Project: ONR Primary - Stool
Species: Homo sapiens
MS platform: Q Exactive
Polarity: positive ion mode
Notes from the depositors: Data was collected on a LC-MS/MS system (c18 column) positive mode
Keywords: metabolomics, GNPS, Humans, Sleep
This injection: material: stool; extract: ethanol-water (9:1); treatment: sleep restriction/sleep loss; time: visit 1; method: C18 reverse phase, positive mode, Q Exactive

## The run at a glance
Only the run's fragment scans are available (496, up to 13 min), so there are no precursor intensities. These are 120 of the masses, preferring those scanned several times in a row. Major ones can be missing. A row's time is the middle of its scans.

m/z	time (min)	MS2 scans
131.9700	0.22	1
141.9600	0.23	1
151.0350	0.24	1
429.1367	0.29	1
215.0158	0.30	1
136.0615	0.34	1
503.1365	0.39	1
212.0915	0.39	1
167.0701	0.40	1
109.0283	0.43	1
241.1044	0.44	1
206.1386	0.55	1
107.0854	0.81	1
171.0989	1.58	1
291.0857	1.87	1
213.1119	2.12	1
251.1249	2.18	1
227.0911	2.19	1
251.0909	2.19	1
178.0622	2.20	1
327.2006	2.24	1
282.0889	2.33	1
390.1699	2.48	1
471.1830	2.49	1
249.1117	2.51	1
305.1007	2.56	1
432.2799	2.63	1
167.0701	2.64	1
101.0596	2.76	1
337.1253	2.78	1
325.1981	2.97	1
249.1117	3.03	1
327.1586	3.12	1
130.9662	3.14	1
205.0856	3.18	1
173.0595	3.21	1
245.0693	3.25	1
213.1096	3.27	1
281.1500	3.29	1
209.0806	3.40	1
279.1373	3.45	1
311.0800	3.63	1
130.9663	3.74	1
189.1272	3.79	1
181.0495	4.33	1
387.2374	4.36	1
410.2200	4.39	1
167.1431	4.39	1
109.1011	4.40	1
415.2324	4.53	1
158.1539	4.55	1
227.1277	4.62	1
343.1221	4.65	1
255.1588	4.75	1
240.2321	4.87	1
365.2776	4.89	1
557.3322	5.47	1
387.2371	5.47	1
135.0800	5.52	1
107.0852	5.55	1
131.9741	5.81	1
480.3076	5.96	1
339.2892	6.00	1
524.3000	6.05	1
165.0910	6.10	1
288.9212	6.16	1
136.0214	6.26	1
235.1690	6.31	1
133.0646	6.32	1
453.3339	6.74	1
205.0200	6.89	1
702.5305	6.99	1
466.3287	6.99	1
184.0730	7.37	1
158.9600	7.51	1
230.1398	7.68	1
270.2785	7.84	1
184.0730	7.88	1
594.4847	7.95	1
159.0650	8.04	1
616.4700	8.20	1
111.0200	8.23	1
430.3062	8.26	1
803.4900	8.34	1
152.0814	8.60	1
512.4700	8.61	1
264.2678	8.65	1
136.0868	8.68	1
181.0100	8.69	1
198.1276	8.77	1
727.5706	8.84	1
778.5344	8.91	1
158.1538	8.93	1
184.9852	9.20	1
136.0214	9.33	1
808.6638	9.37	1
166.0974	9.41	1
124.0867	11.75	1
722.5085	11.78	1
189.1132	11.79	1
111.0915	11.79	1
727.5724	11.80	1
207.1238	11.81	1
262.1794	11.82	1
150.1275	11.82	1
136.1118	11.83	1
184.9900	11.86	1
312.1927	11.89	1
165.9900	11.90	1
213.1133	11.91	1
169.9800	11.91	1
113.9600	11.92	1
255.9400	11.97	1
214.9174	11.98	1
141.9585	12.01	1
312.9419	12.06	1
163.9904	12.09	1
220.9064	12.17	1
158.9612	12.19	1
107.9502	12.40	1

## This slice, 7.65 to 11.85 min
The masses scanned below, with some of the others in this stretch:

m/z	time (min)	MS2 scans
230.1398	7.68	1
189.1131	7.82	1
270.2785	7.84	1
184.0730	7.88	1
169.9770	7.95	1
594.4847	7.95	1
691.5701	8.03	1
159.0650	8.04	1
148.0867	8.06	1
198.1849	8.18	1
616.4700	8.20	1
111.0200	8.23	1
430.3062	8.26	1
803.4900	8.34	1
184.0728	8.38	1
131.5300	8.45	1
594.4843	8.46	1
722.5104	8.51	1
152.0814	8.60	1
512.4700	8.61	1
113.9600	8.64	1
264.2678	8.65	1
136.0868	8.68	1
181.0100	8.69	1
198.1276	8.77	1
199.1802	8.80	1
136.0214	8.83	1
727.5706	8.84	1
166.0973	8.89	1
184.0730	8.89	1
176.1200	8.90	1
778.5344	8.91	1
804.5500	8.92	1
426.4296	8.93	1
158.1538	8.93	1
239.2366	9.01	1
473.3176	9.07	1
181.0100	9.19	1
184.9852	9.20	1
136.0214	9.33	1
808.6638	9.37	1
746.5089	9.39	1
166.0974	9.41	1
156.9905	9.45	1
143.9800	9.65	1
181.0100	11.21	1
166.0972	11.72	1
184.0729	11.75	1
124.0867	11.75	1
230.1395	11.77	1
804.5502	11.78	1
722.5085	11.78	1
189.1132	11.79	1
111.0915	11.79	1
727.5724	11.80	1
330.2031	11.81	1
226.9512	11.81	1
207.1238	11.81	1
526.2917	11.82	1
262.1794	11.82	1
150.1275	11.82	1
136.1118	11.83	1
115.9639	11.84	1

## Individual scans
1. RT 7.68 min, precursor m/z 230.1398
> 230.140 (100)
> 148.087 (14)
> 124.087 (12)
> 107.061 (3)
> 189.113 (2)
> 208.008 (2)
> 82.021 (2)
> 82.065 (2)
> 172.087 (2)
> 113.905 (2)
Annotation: Composition C12H16N5+; not identified further. Estimated probability 0.94.
Assigned peaks:
- 82.065 C5H8N+
- 107.061 C6H7N2+
- 124.087 C6H10N3+
- 148.087 C8H10N3+ (C4H6N2 lost)
- 172.087 C10H10N3+ (C2H6N2 lost)
- 189.113 C10H13N4+ (C2H3N lost)
- 230.140 C12H16N5+ (precursor)

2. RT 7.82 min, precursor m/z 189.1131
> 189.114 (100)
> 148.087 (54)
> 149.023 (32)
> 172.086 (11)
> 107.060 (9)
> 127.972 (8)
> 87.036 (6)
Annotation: Composition C10H13N4+; not identified further. Estimated probability 0.92.
Assigned peaks:
- 107.060 C6H7N2+ (C4H6N2 lost)
- 148.087 C8H10N3+ (C2H3N lost)
- 172.086 C10H10N3+ (NH3 lost)
- 189.114 C10H13N4+ (precursor)

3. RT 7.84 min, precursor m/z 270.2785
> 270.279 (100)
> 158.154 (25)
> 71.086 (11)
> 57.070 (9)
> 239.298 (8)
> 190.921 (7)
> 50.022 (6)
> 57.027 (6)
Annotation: C17H36NO+; most likely C17H35NO as [M+H]+. No structure assigned. Estimated probability 0.92.
Assigned peaks:
- 57.070 C4H9+
- 71.086 C5H11+
- 158.154 C9H20NO+
- 270.279 C17H36NO+ (precursor)
Possible structures for C17H35NO [M+H]+ (probability):
- 28% N,N-bis(2-ethylhexyl)formamide, CCCCC(CC)CN(C=O)CC(CC)CCCC
- 6% N,N-dioctylformamide, CCCCCCCCN(C=O)CCCCCCCC
- 4% N-octylnonanamide, CCCCCCCCNC(=O)CCCCCCCC
- 62% not listed

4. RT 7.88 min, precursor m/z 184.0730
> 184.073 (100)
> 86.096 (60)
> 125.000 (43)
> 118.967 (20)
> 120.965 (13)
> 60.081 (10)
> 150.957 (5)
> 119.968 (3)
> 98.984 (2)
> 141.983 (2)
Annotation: Composition C5H15NO4P+; not identified further. Estimated probability 1.00.
Assigned peaks:
- 60.081 C3H10N+
- 86.096 C5H12N+ (H3PO4 lost)
- 125.000 C2H6O4P+ (C3H9N lost)
- 184.073 C5H15NO4P+ (precursor)

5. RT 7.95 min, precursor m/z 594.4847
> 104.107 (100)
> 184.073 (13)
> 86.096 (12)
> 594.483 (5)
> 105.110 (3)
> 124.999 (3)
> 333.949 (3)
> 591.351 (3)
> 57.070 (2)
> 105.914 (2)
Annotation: Composition C32H69NO6P+; not identified further. Estimated probability 1.00.
Assigned peaks:
- 86.096 C5H12N+
- 104.107 C5H14NO+
- 184.073 C5H15NO4P+
- 594.483 C32H69NO6P+ (precursor)

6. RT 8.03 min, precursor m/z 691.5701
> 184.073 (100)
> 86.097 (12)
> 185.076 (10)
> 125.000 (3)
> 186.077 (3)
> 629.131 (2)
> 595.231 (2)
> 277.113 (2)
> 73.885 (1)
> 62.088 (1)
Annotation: C38H80N2O6P+; most likely C38H79N2O6P as [M+H]+. No structure assigned. Estimated probability 0.93.
Assigned peaks:
- 86.097 C5H12N+
- 184.073 C5H15NO4P+

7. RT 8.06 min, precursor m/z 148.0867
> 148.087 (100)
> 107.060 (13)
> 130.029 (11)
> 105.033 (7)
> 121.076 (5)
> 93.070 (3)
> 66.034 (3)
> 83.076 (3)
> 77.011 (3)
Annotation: Composition C8H10N3+; not identified further. Estimated probability 0.91.
Assigned peaks:
- 66.034 C4H4N+ (C4H6N2 lost)
- 93.070 C7H9+ (CHN3 lost)
- 107.060 C6H7N2+ (C2H3N lost)
- 121.076 C7H9N2+ (HCN lost)
- 148.087 C8H10N3+ (precursor)

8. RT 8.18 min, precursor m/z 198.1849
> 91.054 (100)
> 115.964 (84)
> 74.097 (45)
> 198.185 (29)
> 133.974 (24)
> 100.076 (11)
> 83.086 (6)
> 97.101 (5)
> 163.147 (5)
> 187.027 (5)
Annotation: Composition C12H24NO+; not identified further. Estimated probability 0.99.
Assigned peaks:
- 74.097 C4H12N+
- 83.086 C6H11+
- 91.054 C7H7+
- 97.101 C7H13+
- 100.076 C5H10NO+ (C7H14 lost)
- 198.185 C12H24NO+ (precursor)

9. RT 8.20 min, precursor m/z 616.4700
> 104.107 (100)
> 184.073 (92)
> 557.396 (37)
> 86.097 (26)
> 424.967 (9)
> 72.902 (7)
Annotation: Composition C32H68NNaO6P+; not identified further. Estimated probability 0.98.
Assigned peaks:
- 86.097 C5H12N+
- 104.107 C5H14NO+
- 557.396 C29H59NaO6P+ (C3H9N lost)

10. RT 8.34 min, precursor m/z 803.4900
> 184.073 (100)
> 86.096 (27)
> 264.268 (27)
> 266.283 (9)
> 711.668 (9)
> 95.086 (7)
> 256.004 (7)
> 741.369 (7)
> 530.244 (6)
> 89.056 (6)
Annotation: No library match. Formula: undetermined. By mass alone: 95.086 C7H11+, 86.096 C5H12N+.

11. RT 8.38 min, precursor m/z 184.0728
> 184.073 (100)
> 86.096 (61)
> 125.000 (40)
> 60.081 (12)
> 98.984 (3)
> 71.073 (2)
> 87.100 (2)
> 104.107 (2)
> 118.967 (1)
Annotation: Composition C5H15NO4P+; not identified further. Estimated probability 1.00.
Assigned peaks:
- 60.081 C3H10N+
- 86.096 C5H12N+ (H3PO4 lost)
- 98.984 H4O4P+ (C5H11N lost)
- 125.000 C2H6O4P+ (C3H9N lost)
- 184.073 C5H15NO4P+ (precursor)

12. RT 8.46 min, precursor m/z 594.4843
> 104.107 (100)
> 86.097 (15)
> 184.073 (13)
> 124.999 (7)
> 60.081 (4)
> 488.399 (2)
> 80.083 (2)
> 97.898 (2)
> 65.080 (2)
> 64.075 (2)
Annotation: Composition C32H69NO6P+; not identified further. Estimated probability 1.00.
Assigned peaks:
- 86.097 C5H12N+
- 104.107 C5H14NO+
- 124.999 C2H6O4P+
- 184.073 C5H15NO4P+

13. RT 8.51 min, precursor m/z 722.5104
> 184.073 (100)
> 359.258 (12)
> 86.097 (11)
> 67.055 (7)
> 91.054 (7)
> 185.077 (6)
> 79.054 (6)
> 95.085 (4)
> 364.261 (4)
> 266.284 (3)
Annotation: Best ion formula, uncertain: C41H73NO7P+. Estimated probability 0.87.
Assigned peaks:
- 67.055 C5H7+
- 79.054 C6H7+
- 86.097 C5H12N+
- 91.054 C7H7+
- 95.085 C7H11+
- 184.073 C5H15NO4P+
- 359.258 C23H35O3+

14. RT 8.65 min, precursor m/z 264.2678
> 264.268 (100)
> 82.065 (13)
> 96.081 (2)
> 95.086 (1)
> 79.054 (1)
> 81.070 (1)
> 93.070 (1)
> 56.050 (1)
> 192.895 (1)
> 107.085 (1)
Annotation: Composition C18H34N+; not identified further. Estimated probability 0.96.
Assigned peaks:
- 56.050 C3H6N+
- 79.054 C6H7+
- 81.070 C6H9+
- 82.065 C5H8N+
- 93.070 C7H9+
- 95.086 C7H11+
- 96.081 C6H10N+
- 107.085 C8H11+
- 264.268 C18H34N+ (precursor)

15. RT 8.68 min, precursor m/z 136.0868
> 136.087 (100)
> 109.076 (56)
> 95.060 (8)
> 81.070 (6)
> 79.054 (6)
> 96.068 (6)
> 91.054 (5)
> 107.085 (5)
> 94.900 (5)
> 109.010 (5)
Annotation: Composition C7H10N3+; not identified further. Estimated probability 1.00.
Assigned peaks:
- 79.054 C6H7+ (CH3N3 lost)
- 81.070 C6H9+ (CHN3 lost)
- 95.060 C5H7N2+ (C2H3N lost)
- 109.076 C6H9N2+ (HCN lost)
- 136.087 C7H10N3+ (precursor)

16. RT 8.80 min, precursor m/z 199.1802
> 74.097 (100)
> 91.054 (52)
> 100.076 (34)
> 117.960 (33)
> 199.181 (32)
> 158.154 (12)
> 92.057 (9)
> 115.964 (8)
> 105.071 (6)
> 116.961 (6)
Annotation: C11H23N2O+; most likely C11H22N2O as [M+H]+. No structure assigned. Estimated probability 0.94. Likely class: Organic carbonic acids and derivatives.
Assigned peaks:
- 74.097 C4H12N+
- 91.054 C7H7+
- 100.076 C5H10NO+ (C6H13N lost)
- 105.071 C8H9+
- 158.154 C9H20NO+ (C2H3N lost)
- 199.181 C11H23N2O+ (precursor)
Possible structures for C11H22N2O [M+H]+ (probability):
- 38% 3-cyclohexyl-1,1-diethylurea, CCN(CC)C(=O)NC1CCCCC1
- 62% not listed

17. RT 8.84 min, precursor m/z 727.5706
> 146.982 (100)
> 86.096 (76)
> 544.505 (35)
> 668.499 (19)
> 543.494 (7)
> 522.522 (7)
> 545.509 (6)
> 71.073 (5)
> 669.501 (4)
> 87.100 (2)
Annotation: C39H81N2NaO6P+; most likely C39H81N2O6P as [M+Na]+. No structure assigned. Estimated probability 0.89.
Assigned peaks:
- 86.096 C5H12N+
- 146.982 C2H5NaO4P+
- 544.505 C34H67NNaO2+
- 668.499 C36H72NNaO6P+ (C3H9N lost)

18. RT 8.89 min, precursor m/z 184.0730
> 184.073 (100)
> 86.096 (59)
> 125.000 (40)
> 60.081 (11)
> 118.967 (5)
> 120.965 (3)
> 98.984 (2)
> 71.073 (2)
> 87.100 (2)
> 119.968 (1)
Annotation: Composition C5H15NO4P+; not identified further. Estimated probability 1.00.
Assigned peaks:
- 60.081 C3H10N+
- 86.096 C5H12N+ (H3PO4 lost)
- 125.000 C2H6O4P+ (C3H9N lost)
- 184.073 C5H15NO4P+ (precursor)

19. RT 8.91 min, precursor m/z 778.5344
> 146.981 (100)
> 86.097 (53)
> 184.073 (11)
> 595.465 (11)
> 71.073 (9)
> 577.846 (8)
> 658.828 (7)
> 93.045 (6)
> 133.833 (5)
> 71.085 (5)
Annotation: Likely the lipid PC 34:3 (C42H78NO8P, [M+Na]+). Estimated probability 0.85.
Assigned peaks:
- 71.085 C5H11+
- 86.097 C5H12N+
- 146.981 C2H5NaO4P+

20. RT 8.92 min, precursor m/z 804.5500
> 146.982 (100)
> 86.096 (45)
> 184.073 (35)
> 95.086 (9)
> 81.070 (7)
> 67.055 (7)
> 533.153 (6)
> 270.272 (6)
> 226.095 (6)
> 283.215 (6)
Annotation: C44H80NNaO8P+; most likely C44H80NO8P as [M+Na]+. No structure assigned. Estimated probability 0.72.
Assigned peaks:
- 67.055 C5H7+
- 81.070 C6H9+
- 86.096 C5H12N+
- 95.086 C7H11+
- 146.982 C2H5NaO4P+

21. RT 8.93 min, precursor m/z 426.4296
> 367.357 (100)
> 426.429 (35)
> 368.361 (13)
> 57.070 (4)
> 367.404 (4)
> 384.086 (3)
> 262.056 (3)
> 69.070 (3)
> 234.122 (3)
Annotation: Best ion formula, uncertain: C27H56NO2+. Estimated probability 0.86.
Assigned peaks:
- 57.070 C4H9+
- 367.357 C24H47O2+ (C3H9N lost)
- 426.429 C27H56NO2+ (precursor)

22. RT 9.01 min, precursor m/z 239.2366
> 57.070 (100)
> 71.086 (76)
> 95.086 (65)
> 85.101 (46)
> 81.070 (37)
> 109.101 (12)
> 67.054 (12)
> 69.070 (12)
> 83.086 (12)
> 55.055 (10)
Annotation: Composition C16H31O+; not identified further. Estimated probability 1.00. Likely class: Fatty Acyls.
Assigned peaks:
- 55.055 C4H7+
- 57.070 C4H9+
- 67.054 C5H7+
- 69.070 C5H9+
- 71.086 C5H11+
- 81.070 C6H9+
- 83.086 C6H11+
- 85.101 C6H13+
- 95.086 C7H11+
- 109.101 C8H13+

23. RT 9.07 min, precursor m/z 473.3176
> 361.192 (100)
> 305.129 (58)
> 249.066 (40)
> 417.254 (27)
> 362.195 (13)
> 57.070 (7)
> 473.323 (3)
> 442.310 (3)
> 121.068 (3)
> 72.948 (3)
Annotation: C29H46O3P+; most likely C29H45O3P as [M+H]+. No structure assigned. Estimated probability 0.93. Likely class: Benzene and substituted derivatives.
Assigned peaks:
- 57.070 C4H9+
- 249.066 C13H14O3P+
- 305.129 C17H22O3P+
- 361.192 C21H30O3P+
- 417.254 C25H38O3P+ (C4H8 lost)
- 473.323 C29H46O3P+ (precursor)
Possible structures for C29H45O3P [M+H]+ (probability):
- 25% CC(C)(C)c1ccc(OP(C)(=O)Oc2ccc(C(C)(C)C)cc2C(C)(C)C)c(C(C)(C)C)c1
- 14% bis(2,4-ditert-butylphenyl) methyl phosphite, COP(Oc1ccc(C(C)(C)C)cc1C(C)(C)C)Oc1ccc(C(C)(C)C)cc1C(C)(C)C
- 11% Cc1cc(C(C)(C)C)c(OP(O)Oc2ccc(C(C)(C)C)cc2C(C)(C)C)c(C(C)(C)C)c1
- 50% not listed

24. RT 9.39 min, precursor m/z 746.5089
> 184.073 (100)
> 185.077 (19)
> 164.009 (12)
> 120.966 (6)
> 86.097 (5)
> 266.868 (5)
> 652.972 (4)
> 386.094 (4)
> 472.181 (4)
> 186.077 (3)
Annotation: Formula only (level 4): ion C43H73NO7P+; adduct uncertain.
Assigned peaks:
- 86.097 C5H12N+
- 184.073 C5H15NO4P+

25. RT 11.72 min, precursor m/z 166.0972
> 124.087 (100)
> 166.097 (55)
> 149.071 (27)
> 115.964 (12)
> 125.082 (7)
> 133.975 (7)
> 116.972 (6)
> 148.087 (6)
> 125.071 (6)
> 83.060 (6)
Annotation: C8H12N3O+; most likely C8H11N3O as [M+H]+. No structure assigned. Estimated probability 0.93.
Assigned peaks:
- 83.060 C4H7N2+ (C4H5NO lost)
- 124.087 C6H10N3+ (C2H2O lost)
- 125.071 C6H9N2O+ (C2H3N lost)
- 148.087 C8H10N3+ (H2O lost)
- 149.071 C8H9N2O+ (NH3 lost)
- 166.097 C8H12N3O+ (precursor)
Possible structures for C8H11N3O [M+H]+ (probability):
- 5% N-(4,6-dimethylpyrimidin-2-yl)acetamide, CC(=O)Nc1nc(C)cc(C)n1
- 5% N-(2,5-dimethylpyrimidin-4-yl)acetamide, CC(=O)Nc1nc(C)ncc1C (in silico)
- 90% not listed

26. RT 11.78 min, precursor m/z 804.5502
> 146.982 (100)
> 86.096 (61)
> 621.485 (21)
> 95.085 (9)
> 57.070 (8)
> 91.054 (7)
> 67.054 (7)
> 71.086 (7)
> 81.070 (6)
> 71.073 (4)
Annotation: A weak lead: PC 36:4, C44H80NO8P, [M+Na]+. Estimated probability 0.58.
Assigned peaks:
- 57.070 C4H9+
- 67.054 C5H7+
- 71.086 C5H11+
- 81.070 C6H9+
- 86.096 C5H12N+
- 91.054 C7H7+
- 95.085 C7H11+
- 146.982 C2H5NaO4P+

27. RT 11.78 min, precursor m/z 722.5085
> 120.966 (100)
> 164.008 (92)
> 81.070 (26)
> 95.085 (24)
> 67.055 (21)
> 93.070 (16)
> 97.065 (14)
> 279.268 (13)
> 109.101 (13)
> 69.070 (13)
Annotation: Composition C39H74NNaO7P+; not identified further. Estimated probability 0.92. Likely class: Glycerophospholipids.
Assigned peaks:
- 67.055 C5H7+
- 69.070 C5H9+
- 81.070 C6H9+
- 93.070 C7H9+
- 95.085 C7H11+
- 97.065 C6H9O+
- 109.101 C8H13+
- 164.008 C2H8NNaO4P+
- 279.268 C19H35O+

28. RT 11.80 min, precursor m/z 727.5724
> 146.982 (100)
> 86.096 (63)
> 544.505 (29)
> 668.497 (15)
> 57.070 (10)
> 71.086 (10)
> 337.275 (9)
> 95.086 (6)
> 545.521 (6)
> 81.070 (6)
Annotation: C39H81N2NaO6P+; most likely C39H81N2O6P as [M+Na]+. No structure assigned. Estimated probability 0.86.
Assigned peaks:
- 57.070 C4H9+
- 71.086 C5H11+
- 81.070 C6H9+
- 86.096 C5H12N+
- 95.086 C7H11+
- 146.982 C2H5NaO4P+
- 544.505 C34H67NNaO2+
- 668.497 C36H72NNaO6P+ (C3H9N lost)

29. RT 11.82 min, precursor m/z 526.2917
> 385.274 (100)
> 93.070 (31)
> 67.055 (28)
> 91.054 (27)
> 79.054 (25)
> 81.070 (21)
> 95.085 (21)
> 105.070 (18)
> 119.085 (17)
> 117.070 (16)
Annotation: Fragments are those of a lysophosphatidylethanolamine. Mass fits LPE 22:6, C27H44NO7P, as [M+H]+.
Assigned peaks:
- 67.055 C5H7+
- 79.054 C6H7+
- 81.070 C6H9+
- 91.054 C7H7+
- 93.070 C7H9+
- 95.085 C7H11+
- 105.070 C8H9+
- 117.070 C9H9+
- 119.085 C9H11+
- 385.274 C25H37O3+

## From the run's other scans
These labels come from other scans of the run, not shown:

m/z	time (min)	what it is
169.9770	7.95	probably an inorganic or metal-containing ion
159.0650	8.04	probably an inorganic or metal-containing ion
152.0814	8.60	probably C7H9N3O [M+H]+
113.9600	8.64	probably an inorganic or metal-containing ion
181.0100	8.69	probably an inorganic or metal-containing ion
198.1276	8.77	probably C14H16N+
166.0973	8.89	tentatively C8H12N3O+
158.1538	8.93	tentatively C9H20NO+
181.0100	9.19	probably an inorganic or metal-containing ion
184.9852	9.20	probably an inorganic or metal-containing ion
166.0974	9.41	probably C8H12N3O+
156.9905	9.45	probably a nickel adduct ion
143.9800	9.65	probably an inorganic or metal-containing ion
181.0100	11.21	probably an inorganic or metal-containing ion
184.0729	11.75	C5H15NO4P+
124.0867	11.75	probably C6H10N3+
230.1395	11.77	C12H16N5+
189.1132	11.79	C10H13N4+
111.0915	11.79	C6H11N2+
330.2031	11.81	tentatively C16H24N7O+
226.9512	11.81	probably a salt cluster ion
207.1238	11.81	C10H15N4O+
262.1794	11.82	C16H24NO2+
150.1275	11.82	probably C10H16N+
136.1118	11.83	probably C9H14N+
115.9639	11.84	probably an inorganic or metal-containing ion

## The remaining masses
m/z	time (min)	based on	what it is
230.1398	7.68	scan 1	C12H16N5+
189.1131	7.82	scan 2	C10H13N4+
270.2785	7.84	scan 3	probably C17H35NO [M+H]+
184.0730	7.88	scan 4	C5H15NO4P+
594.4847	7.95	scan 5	C32H69NO6P+
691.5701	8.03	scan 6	probably C38H79N2O6P [M+H]+
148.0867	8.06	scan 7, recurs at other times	C8H10N3+ (perhaps background, or a peak's tail)
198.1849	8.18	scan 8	C12H24NO+
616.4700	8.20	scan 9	C32H68NNaO6P+
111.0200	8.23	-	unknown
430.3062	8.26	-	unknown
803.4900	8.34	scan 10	unknown
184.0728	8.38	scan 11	C5H15NO4P+
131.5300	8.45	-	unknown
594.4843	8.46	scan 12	C32H69NO6P+
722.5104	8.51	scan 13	tentatively C41H73NO7P+
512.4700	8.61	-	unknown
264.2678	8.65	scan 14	C18H34N+
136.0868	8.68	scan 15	C7H10N3+
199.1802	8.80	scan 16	probably C11H22N2O [M+H]+
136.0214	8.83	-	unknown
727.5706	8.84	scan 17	probably C39H81N2O6P [M+Na]+
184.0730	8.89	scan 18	C5H15NO4P+
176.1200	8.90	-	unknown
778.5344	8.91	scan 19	likely PC 34:3, C42H78NO8P [M+Na]+
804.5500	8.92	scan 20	probably C44H80NO8P [M+Na]+
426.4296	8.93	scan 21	tentatively C27H56NO2+
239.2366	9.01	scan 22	C16H31O+
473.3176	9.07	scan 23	probably C29H45O3P [M+H]+
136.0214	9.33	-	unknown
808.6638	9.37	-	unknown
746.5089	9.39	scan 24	C43H73NO7P+
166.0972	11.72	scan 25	probably C8H11N3O [M+H]+
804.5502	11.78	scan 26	tentatively PC 36:4, C44H80NO8P [M+Na]+
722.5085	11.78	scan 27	C39H74NNaO7P+
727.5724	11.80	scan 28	probably C39H81N2O6P [M+Na]+
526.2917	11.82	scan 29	LPE 22:6, C27H44NO7P [M+H]+